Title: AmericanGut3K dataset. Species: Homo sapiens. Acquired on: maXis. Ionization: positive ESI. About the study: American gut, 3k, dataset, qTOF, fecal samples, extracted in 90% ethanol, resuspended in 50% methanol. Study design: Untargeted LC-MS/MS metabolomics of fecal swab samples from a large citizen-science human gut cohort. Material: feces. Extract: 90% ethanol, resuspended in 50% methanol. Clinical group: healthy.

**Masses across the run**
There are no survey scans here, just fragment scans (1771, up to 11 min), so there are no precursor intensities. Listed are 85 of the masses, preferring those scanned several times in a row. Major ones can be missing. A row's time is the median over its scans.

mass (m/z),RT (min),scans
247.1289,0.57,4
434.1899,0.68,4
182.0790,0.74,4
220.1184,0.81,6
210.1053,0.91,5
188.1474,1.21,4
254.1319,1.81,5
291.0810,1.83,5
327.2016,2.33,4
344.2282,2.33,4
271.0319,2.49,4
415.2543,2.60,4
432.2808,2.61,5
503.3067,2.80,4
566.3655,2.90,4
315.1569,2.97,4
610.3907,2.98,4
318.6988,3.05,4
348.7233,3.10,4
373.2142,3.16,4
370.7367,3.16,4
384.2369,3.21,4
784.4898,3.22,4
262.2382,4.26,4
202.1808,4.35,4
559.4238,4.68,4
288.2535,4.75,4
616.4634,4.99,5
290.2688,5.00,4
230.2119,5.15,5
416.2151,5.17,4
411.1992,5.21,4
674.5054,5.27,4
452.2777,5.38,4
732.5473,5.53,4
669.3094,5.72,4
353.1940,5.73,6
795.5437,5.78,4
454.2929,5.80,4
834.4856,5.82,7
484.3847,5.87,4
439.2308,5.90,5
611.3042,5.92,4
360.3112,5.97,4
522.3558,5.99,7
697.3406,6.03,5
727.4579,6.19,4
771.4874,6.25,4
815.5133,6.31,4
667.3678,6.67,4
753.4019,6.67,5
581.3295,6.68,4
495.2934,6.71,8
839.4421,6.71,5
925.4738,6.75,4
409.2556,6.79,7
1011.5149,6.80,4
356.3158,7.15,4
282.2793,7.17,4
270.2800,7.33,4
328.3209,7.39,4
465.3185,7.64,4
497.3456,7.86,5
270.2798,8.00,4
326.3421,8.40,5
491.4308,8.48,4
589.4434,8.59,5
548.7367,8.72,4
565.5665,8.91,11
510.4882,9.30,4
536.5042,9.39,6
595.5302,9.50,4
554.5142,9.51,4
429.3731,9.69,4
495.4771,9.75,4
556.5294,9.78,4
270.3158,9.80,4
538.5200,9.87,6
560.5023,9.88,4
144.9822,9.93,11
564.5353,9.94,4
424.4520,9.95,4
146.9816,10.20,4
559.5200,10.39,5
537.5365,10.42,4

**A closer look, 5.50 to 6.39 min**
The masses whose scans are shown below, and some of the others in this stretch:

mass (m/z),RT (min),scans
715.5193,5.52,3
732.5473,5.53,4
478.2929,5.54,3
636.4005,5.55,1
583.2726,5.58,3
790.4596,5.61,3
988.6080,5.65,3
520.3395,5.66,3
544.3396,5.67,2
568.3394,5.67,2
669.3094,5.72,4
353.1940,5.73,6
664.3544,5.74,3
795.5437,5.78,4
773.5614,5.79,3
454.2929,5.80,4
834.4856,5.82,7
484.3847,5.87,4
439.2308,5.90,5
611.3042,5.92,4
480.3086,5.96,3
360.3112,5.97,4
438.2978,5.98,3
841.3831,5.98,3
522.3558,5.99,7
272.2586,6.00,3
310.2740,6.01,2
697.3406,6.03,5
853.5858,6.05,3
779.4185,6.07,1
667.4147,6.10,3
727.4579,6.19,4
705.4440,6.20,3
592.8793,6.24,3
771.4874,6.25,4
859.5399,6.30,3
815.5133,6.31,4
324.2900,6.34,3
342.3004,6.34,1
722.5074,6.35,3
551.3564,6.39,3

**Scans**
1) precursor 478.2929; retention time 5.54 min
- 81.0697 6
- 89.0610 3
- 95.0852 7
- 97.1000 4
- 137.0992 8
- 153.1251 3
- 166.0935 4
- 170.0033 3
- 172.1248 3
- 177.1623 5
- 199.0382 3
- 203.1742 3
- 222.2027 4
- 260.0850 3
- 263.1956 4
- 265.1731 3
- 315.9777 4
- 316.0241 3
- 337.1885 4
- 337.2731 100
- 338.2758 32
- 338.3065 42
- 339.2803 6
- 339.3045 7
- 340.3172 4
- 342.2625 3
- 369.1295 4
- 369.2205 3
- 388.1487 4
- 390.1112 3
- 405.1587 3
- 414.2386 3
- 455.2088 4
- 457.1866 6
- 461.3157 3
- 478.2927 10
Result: LPE 18:2, C23H44NO7P, [M+H]+; lysophosphatidylethanolamine by its class-specific fragments.
Fragment ions: 478.2927: C23H45NO7P+ precursor; 338.3065: C21H40NO2+; 337.2731: C21H37O3+; 95.0852: C7H11+; 81.0697: C6H9+

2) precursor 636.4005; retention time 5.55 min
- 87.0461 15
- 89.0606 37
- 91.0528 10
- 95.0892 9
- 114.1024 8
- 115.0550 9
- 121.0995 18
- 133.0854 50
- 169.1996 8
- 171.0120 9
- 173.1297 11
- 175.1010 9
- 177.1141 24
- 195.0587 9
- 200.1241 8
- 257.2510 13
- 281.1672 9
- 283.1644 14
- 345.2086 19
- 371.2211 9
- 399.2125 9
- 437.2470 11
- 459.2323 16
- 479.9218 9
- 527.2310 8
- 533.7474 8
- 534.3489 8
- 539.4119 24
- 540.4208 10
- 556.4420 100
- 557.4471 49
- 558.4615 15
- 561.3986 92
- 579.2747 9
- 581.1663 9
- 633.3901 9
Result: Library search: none. Formula: undetermined. Fragments with one fitting formula: 115.0550 C9H7+, 114.1024 C5H12N3+.

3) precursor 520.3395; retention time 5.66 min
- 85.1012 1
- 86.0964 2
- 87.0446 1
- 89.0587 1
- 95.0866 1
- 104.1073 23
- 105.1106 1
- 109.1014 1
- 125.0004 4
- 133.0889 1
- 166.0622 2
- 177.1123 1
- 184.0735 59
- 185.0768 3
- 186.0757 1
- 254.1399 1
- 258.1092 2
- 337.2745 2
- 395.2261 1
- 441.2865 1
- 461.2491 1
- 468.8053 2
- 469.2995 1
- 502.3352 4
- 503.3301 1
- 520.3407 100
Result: Level 3: LPC 18:2 | C26H50NO7P | [M+H]+. Double-bond position and branching are not determined.
Fragment ions: 520.3407: C26H51NO7P+ precursor; 184.0735: C5H15NO4P+; 125.0004: C2H6O4P+; 104.1073: C5H14NO+

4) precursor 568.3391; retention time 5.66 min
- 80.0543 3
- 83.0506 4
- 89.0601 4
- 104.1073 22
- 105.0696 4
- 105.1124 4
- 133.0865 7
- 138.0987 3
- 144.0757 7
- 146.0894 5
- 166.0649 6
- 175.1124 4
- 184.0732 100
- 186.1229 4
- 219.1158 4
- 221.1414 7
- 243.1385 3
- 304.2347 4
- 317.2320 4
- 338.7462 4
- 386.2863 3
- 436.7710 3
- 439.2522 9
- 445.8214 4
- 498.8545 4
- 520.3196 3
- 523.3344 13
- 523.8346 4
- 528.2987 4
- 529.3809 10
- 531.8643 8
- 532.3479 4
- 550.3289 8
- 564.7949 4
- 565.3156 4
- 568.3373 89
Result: Level 3: LPC 22:6 | C30H50NO7P | [M+H]+.
Fragment ions: 568.3373: C30H51NO7P+ precursor; 550.3289: C30H49NO6P+ (loss of H2O); 184.0732: C5H15NO4P+; 175.1124: C12H15O+; 166.0649: C12H8N+; 104.1073: C5H14NO+

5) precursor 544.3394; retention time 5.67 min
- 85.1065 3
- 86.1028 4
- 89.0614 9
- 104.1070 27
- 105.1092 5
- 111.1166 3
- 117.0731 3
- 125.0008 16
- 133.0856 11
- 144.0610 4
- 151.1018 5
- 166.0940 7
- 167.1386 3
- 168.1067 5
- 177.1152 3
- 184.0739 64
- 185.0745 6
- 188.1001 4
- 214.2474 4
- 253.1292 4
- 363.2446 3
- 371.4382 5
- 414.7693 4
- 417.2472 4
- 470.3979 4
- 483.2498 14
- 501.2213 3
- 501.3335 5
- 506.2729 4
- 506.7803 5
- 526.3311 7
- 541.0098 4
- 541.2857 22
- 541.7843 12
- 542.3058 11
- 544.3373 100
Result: Fragments are those of a lysophosphatidylcholine. Mass fits LPC 20:4, C28H50NO7P, as [M+H]+.
Fragment ions: 544.3373: C28H51NO7P+ precursor; 526.3311: C28H49NO6P+ (loss of H2O); 501.3335: C27H50O6P+ (loss of HNCO); 184.0739: C5H15NO4P+; 125.0008: C2H6O4P+; 111.1166: C8H15+; 104.1070: C5H14NO+

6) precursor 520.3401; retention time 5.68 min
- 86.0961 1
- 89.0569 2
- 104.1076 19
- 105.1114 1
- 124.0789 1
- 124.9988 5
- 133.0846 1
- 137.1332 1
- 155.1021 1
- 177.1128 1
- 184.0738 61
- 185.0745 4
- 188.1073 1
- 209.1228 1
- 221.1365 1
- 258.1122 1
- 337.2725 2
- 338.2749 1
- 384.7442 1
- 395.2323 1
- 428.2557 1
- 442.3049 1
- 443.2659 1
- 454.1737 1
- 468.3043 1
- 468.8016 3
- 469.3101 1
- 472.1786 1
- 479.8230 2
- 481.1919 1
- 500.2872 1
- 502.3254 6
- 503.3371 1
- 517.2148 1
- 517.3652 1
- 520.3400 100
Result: [M+H]+ of LPC 18:2, C26H50NO7P (rule-based lipid annotation).
Fragment ions: 520.3400: C26H51NO7P+ precursor; 184.0738: C5H15NO4P+; 104.1076: C5H14NO+

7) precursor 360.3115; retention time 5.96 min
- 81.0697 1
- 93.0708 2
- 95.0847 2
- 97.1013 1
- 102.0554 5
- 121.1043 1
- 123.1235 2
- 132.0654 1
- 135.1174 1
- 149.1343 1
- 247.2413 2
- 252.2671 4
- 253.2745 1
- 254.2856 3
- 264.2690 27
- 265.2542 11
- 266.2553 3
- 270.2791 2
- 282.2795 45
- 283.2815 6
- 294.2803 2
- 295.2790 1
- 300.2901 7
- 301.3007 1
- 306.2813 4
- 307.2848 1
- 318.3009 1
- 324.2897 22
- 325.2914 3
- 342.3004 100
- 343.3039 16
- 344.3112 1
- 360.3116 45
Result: [M+H]+ of C20H41NO4. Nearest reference: Cer 20:0;O3; the fit is partial. Compound class: ceramide.
Fragment ions: 360.3116: C20H42NO4+ precursor; 342.3004: C20H40NO3+ (loss of H2O); 324.2897: C20H38NO2+ (loss of 2 H2O); 300.2901: C18H38NO2+ (loss of C2H4O2); 294.2803: C19H36NO+; 282.2795: C18H36NO+ (loss of C2H6O3); 270.2791: C17H36NO+ (loss of C3H6O3); 264.2690: C18H34N+; 254.2856: C17H36N+; 135.1174: C10H15+; 132.0654: C5H10NO3+; 102.0554: C4H8NO2+; 97.1013: C7H13+; 93.0708: C7H9+; 81.0697: C6H9+

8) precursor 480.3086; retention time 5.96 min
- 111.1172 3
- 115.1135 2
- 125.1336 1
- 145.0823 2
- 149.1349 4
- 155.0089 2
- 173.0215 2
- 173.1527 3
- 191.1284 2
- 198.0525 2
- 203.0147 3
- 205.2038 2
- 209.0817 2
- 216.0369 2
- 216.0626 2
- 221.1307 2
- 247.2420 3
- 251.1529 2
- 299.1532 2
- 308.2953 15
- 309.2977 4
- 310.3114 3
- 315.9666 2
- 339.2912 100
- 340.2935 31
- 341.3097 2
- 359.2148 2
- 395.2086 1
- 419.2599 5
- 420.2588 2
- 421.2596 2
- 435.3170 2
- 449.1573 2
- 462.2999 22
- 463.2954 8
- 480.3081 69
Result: lysophosphatidylethanolamine; LPE 18:1; C23H46NO7P; [M+H]+.
Fragment ions: 480.3081: C23H47NO7P+ precursor; 462.2999: C23H45NO6P+ (loss of H2O); 339.2912: C21H39O3+; 308.2953: C20H38NO+

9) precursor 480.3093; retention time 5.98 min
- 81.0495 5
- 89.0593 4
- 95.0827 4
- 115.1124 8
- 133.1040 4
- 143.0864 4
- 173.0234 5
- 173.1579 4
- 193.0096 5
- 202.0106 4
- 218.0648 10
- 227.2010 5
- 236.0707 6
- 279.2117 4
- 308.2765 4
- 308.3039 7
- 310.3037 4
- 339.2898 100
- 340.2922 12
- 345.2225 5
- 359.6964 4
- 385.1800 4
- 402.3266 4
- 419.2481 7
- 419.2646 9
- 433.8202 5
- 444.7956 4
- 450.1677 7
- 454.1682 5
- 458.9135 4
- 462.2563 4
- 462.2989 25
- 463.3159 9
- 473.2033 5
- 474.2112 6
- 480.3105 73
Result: lysophosphatidylethanolamine; LPE 18:1; C23H46NO7P; [M+H]+.
Fragment ions: 480.3105: C23H47NO7P+ precursor; 462.2989: C23H45NO6P+ (loss of H2O); 339.2898: C21H39O3+; 227.2010: C14H27O2+; 202.0106: C3H9NO7P+; 143.0864: C11H11+; 115.1124: C7H15O+; 89.0593: C4H9O2+

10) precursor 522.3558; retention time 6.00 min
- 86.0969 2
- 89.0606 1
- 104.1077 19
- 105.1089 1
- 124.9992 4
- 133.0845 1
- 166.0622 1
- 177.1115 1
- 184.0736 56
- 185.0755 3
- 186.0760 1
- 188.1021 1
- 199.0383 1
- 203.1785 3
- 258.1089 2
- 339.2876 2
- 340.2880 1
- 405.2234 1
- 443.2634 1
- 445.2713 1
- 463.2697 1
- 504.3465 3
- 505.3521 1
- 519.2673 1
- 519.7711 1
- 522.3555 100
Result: [M+H]+ of LPC 18:1, C26H52NO7P (rule-based lipid annotation).
Fragment ions: 522.3555: C26H53NO7P+ precursor; 504.3465: C26H51NO6P+ (loss of H2O); 184.0736: C5H15NO4P+; 124.9992: C2H6O4P+; 104.1077: C5H14NO+

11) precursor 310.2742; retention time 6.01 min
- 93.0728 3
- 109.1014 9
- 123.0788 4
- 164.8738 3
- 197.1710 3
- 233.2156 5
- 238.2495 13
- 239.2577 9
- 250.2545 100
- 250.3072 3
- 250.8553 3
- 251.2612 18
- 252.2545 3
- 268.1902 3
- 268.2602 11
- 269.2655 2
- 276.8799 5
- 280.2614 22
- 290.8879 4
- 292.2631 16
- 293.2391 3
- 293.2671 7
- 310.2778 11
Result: Ion formula probably C19H36NO2+. A better scan would help confirm this.

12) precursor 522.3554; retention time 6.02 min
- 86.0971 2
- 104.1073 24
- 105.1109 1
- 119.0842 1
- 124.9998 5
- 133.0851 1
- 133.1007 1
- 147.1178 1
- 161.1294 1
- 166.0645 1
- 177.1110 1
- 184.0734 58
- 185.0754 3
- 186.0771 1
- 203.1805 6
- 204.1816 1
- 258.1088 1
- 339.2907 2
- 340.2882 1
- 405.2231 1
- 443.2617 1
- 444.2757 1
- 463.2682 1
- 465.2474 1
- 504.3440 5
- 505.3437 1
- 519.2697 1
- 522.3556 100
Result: Fragments are those of a lysophosphatidylcholine. Mass fits LPC 18:1, C26H52NO7P, as [M+H]+.
Fragment ions: 522.3556: C26H53NO7P+ precursor; 504.3440: C26H51NO6P+ (loss of H2O); 203.1805: C15H23+; 184.0734: C5H15NO4P+; 124.9998: C2H6O4P+; 104.1073: C5H14NO+

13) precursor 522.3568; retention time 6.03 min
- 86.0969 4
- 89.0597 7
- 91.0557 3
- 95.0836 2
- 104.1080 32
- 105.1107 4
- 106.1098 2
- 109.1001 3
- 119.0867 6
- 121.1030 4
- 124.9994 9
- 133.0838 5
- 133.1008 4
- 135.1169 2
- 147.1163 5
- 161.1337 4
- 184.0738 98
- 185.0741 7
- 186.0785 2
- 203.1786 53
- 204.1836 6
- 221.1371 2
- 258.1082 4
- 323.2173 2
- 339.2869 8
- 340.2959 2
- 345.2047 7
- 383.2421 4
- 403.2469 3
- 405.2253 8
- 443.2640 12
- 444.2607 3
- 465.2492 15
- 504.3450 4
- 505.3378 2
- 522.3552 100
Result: Lipid: LPC 18:1 (C26H52NO7P, [M+H]+).
Fragment ions: 522.3552: C26H53NO7P+ precursor; 504.3450: C26H51NO6P+ (loss of H2O); 345.2047: C14H34O7P+; 184.0738: C5H15NO4P+; 147.1163: C11H15+; 124.9994: C2H6O4P+; 119.0867: C9H11+; 104.1080: C5H14NO+

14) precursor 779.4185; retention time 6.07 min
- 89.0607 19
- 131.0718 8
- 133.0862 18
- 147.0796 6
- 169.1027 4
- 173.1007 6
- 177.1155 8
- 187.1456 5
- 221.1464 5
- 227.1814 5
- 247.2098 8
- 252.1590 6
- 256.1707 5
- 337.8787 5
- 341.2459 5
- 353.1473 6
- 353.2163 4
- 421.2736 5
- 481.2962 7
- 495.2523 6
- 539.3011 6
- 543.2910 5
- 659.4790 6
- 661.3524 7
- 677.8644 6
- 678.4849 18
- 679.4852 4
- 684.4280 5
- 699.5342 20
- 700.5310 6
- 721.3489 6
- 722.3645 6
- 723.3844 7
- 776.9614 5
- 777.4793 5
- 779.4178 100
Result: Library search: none. Formula: undetermined.

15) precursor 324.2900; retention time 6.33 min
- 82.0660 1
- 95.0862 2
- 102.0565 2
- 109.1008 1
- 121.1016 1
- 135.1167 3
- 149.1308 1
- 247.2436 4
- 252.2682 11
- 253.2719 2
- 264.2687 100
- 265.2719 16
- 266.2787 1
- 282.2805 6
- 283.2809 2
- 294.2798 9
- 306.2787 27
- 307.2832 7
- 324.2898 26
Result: Composition C20H38NO2+; not identified further. Class: Sphingolipids.
Fragment ions: 324.2898: C20H38NO2+ precursor; 306.2787: C20H36NO+ (loss of H2O); 294.2798: C19H36NO+ (loss of CH2O); 282.2805: C18H36NO+ (loss of C2H2O); 264.2687: C18H34N+ (loss of C2H4O2); 252.2682: C17H34N+ (loss of C3H4O2)

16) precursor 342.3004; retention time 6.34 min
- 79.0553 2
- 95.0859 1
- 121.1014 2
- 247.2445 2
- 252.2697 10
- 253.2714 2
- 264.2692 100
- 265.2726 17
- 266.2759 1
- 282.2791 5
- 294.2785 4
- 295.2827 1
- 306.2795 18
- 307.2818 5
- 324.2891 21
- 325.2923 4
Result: Tentative: Cer 18:1;O2/2:0 (C20H39NO3, [M+H]+). (ceramide).
Fragment ions: 324.2891: C20H38NO2+ (loss of H2O); 306.2795: C20H36NO+ (loss of 2 H2O); 294.2785: C19H36NO+ (loss of CH4O2); 264.2692: C18H34N+ (loss of C2H6O3); 252.2697: C17H34N+ (loss of C3H6O3); 121.1014: C9H13+

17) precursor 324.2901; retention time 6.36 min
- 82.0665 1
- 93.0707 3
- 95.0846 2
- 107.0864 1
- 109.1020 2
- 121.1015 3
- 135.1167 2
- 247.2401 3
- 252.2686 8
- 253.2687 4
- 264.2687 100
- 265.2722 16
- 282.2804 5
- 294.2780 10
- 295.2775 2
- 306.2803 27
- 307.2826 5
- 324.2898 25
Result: Comes out with scan 16, and together they fit one molecule, C20H39NO3, as [M+H]+ there and [M+H-H2O]+ here. The ion is then C20H38NO2+.
Fragment ions: 324.2898: C20H38NO2+ precursor; 306.2803: C20H36NO+ (loss of H2O); 282.2804: C18H36NO+ (loss of C2H2O); 264.2687: C18H34N+ (loss of C2H4O2); 252.2686: C17H34N+ (loss of C3H4O2)

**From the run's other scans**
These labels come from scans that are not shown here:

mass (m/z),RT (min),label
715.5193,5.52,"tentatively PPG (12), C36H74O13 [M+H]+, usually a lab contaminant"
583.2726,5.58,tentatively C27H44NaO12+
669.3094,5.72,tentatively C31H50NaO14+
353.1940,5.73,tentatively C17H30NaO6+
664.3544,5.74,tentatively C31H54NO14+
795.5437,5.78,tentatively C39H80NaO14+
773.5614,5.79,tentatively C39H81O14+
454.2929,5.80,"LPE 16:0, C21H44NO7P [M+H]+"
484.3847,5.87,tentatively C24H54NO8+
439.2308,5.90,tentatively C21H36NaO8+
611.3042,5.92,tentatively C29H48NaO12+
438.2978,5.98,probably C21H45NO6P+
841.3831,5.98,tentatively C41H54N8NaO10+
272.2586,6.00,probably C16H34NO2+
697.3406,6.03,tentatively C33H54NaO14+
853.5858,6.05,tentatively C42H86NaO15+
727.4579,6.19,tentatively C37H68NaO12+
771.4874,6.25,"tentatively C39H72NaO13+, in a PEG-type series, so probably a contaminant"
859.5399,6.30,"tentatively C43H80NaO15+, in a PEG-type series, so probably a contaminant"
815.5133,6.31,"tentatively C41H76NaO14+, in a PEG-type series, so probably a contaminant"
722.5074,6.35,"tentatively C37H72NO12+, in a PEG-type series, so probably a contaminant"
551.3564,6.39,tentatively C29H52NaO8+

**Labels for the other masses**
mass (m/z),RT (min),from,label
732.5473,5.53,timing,"probably [M+NH4]+ of the molecule that gives 715.5193 (tentatively PPG (12)), usually a lab contaminant"
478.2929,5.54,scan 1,"LPE 18:2, C23H44NO7P [M+H]+"
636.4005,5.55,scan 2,no label
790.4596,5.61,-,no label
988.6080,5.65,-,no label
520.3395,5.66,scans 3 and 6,"LPC 18:2, C26H50NO7P [M+H]+"
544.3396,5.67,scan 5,"LPC 20:4, C28H50NO7P [M+H]+"
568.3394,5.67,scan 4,"LPC 22:6, C30H50NO7P [M+H]+"
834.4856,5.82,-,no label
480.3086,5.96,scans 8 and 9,"LPE 18:1, C23H46NO7P [M+H]+"
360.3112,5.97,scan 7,"tentatively Cer 20:0;O3 or an isomer, C20H41NO4 [M+H]+"
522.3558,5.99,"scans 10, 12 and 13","LPC 18:1, C26H52NO7P [M+H]+"
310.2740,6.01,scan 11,tentatively C19H36NO2+
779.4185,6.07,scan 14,no label
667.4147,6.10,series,"likely an ethoxylated polymer, in a series with steps of C2H4O"
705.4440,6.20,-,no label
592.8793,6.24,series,"likely an ethoxylated polymer, in a series with steps of C2H4O"
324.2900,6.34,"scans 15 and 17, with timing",probably [M+H-H2O]+ of the molecule that gives 342.3004 (tentatively Cer 18:1;O2/2:0 or an isomer)
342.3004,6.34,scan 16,"tentatively Cer 18:1;O2/2:0 or an isomer, C20H39NO3 [M+H]+"

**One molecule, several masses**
- At 5.52 min, 2 masses probably come from one molecule, tentatively PPG (12) (C36H74O13), usually a lab contaminant: 715.5193 [M+H]+ and 732.5473 [M+NH4]+.
- At 6.34 min, 2 masses probably come from one molecule, tentatively Cer 18:1;O2/2:0 or an isomer (C20H39NO3): 342.3004 [M+H]+ and 324.2900 [M+H-H2O]+.